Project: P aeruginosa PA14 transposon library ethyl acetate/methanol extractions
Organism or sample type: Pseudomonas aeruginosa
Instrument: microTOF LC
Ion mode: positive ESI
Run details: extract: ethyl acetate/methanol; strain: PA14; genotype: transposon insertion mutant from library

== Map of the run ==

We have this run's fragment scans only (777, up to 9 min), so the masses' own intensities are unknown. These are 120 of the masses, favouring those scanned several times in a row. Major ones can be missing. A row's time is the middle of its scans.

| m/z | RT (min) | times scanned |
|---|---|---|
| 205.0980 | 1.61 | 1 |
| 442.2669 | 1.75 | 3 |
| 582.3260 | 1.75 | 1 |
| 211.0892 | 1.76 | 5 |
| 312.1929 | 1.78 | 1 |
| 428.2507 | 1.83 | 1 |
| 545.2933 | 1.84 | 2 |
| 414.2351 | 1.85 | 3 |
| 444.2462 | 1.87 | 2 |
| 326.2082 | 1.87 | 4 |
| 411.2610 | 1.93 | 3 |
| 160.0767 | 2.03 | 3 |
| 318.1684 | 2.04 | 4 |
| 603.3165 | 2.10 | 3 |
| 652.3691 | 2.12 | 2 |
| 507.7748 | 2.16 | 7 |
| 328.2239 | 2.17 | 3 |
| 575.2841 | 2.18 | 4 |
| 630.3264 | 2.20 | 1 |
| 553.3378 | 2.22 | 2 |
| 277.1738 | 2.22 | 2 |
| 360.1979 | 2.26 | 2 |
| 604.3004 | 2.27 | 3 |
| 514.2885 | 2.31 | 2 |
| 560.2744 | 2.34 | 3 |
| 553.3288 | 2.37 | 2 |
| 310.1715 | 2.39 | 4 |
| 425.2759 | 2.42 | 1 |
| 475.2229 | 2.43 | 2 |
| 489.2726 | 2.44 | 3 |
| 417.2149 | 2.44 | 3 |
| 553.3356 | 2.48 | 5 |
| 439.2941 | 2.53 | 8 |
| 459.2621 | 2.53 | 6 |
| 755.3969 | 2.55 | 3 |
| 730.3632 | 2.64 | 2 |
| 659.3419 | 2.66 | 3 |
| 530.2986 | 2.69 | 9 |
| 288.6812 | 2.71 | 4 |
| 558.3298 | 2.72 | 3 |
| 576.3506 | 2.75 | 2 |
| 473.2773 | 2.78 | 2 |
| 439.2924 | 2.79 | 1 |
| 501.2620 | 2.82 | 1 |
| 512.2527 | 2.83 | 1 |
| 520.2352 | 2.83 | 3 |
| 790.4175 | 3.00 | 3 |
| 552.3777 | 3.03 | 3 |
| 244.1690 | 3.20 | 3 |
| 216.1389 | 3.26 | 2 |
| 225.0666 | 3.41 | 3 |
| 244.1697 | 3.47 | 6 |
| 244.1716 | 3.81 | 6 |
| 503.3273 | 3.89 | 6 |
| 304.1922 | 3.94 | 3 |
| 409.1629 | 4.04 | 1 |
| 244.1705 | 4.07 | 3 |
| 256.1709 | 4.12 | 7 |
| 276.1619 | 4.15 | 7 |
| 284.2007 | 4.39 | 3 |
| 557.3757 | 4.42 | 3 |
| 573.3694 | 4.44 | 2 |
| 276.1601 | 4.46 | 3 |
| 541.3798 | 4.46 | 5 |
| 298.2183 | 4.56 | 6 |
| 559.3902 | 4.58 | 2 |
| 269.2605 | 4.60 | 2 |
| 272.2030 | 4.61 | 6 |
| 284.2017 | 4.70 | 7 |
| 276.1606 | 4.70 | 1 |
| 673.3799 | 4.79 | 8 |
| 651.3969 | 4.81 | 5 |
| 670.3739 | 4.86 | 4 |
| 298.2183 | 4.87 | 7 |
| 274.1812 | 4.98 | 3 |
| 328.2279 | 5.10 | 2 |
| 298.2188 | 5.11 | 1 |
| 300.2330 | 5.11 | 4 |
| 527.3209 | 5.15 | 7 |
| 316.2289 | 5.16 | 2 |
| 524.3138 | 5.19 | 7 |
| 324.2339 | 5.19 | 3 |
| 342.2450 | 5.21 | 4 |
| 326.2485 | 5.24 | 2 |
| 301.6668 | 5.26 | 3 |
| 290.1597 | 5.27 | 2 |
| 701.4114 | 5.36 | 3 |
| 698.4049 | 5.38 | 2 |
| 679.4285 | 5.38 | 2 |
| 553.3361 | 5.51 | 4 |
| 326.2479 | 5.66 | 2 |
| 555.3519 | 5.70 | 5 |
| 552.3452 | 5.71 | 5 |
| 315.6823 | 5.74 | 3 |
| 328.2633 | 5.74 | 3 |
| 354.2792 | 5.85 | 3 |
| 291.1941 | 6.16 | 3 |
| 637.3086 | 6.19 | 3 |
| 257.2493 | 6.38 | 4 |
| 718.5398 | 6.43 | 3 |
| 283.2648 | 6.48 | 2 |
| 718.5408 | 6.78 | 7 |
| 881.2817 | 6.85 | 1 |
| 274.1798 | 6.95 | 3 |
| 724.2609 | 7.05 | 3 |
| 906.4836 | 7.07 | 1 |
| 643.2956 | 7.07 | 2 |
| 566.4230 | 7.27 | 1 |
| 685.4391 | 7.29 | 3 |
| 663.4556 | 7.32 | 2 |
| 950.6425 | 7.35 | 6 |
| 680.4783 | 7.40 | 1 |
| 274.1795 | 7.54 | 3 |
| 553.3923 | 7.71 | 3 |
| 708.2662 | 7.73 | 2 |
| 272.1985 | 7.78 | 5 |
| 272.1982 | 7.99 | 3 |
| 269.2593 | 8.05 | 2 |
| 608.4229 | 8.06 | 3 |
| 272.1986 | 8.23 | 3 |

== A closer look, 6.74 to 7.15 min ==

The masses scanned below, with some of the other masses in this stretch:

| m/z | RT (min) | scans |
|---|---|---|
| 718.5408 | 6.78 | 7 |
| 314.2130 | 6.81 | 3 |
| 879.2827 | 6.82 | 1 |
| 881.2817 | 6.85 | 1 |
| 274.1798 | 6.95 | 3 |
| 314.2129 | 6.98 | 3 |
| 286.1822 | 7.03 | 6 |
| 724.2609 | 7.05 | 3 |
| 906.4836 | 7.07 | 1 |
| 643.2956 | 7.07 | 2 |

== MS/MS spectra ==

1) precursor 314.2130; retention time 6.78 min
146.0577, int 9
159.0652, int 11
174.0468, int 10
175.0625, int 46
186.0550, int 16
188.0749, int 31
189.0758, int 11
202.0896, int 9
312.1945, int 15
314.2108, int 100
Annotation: Likely metal adduct ion.

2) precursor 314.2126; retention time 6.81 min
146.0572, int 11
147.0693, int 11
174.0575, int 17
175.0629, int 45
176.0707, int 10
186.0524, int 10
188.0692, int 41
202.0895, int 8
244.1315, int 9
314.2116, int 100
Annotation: Likely metal adduct ion.

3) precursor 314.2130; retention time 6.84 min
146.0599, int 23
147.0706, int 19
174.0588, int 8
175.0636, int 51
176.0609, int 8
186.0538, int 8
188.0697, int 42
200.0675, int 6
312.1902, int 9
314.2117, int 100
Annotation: C20H28NO2+; most likely C20H27NO2 as [M+H]+. No structure assigned.
Peak assignments:
- m/z 146.0599 C9H8NO+
- m/z 186.0538 C11H8NO2+
- m/z 188.0697 C11H10NO2+
- m/z 314.2117 C20H28NO2+ precursor
Ranked candidates for C20H27NO2 [M+H]+:
- 1-hydroxy-2-[(Z)-undec-4-enyl]quinolin-4-one, CCCCCCC=CCCCc1cc(=O)c2ccccc2n1O (0.14)
- 2-((Z)-undec-4'-enyl)-4-hydroxyquinoline N-oxide, CCCCCCC=CCCCc1cc(O)c2ccccc2[n+]1[O-] (0.04)
- something else (0.82)

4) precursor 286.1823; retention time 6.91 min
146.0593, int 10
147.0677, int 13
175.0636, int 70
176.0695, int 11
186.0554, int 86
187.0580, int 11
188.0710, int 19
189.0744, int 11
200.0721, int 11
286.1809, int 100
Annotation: Probably not a sample metabolite as such: calcium adduct ion, CaC15H29NNa+.

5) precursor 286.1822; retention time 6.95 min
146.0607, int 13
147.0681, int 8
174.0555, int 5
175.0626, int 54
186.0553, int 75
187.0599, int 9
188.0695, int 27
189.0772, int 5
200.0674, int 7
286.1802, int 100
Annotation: Probably not a sample metabolite as such: calcium adduct ion, CaC15H29NNa+.

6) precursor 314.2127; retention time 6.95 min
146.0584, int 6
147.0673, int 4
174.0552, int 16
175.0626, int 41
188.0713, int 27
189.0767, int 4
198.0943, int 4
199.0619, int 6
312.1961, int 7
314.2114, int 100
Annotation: Likely metal adduct ion.

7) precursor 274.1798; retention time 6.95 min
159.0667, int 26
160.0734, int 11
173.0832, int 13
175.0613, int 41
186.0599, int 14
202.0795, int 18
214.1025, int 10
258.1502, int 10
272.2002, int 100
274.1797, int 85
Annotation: Ion formula probably C17H24NO2+. A better scan would help confirm this.

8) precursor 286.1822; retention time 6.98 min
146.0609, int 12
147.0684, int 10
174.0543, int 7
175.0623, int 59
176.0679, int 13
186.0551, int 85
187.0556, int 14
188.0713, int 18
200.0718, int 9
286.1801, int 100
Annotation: Probably not a sample metabolite as such: calcium adduct ion, CaC15H29NNa+.

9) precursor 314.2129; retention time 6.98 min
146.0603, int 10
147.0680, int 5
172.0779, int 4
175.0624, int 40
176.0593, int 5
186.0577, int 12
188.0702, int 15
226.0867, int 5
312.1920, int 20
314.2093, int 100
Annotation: Likely metal adduct ion.

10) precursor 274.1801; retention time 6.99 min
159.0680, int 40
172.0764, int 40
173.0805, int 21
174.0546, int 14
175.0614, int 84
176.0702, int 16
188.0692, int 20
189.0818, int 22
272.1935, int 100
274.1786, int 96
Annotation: Ion formula probably C17H24NO2+. A better scan would help confirm this.
Peak assignments:
- m/z 172.0764 C11H10NO+
- m/z 174.0546 C10H8NO2+
- m/z 176.0702 C10H10NO2+ loss of C7H14
- m/z 188.0692 C11H10NO2+ loss of C6H14
- m/z 274.1786 C17H24NO2+ precursor
Ranked candidates for C17H23NO2 [M+H]+:
- 1-hydroxy-2-octylquinolin-4-one, CCCCCCCCc1cc(=O)c2ccccc2n1O (0.07)
- 3-hydroxy-2-octyl-1H-quinolin-4-one, CCCCCCCCc1nc2ccccc2c(O)c1O (in silico) (0.06)
- 4-hydroxy-3-octyl-1H-quinolin-2-one, CCCCCCCCc1c(O)c2ccccc2[nH]c1=O (0.03)
- 2-heptyl-1-methoxy-4(1H)-quinolinone, CCCCCCCc1cc(=O)c2ccccc2n1OC (0.03)
- something else (0.81)

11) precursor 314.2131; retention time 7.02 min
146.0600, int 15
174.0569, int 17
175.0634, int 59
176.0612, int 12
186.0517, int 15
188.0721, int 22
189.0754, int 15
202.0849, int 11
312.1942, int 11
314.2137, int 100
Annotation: C20H28NO2+; most likely C20H27NO2 as [M+H]+. No structure assigned. Likely class: Quinolines and derivatives.
Peak assignments:
- m/z 146.0600 C9H8NO+
- m/z 174.0569 C10H8NO2+
- m/z 188.0721 C11H10NO2+
- m/z 202.0849 C12H12NO2+
- m/z 314.2137 C20H28NO2+ precursor
Ranked candidates for C20H27NO2 [M+H]+:
- CCCCCCCCC=CCc1[nH]c2ccccc2c(=O)c1O (in silico) (0.15)
- 1-hydroxy-2-[(Z)-undec-4-enyl]quinolin-4-one, CCCCCCC=CCCCc1cc(=O)c2ccccc2n1O (0.04)
- something else (0.81)

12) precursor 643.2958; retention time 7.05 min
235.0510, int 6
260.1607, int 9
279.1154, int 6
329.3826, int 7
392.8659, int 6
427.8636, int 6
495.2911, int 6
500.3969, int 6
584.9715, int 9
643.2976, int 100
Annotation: Ion formula probably C33H50NaO7P2+. This ion alone may not settle the call.

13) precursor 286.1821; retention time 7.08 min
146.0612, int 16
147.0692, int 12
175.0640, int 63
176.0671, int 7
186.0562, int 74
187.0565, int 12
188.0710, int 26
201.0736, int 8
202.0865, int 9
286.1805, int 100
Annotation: Probably not a sample metabolite as such: calcium adduct ion, CaC15H29NNa+.

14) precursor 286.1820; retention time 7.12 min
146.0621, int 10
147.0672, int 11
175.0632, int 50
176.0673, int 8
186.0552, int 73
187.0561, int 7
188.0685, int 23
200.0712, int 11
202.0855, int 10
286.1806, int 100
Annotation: Probably not a sample metabolite as such: calcium adduct ion, CaC15H29NNa+.

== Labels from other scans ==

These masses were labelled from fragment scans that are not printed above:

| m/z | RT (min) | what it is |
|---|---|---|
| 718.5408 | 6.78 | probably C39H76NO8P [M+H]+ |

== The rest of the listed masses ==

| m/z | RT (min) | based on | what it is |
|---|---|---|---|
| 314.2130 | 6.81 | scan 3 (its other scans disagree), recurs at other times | probably C20H27NO2 [M+H]+ (perhaps background, or a peak's tail) |
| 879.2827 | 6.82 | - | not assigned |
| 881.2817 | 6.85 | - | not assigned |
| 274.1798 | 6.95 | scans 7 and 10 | tentatively C17H24NO2+ |
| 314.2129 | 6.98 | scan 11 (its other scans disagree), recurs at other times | probably C20H27NO2 [M+H]+ (perhaps background, or a peak's tail) |
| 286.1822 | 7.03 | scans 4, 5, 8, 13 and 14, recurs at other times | probably a calcium adduct ion (perhaps background, or a peak's tail) |
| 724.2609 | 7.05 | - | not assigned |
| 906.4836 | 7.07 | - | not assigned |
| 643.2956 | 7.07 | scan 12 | tentatively C33H50NaO7P2+ |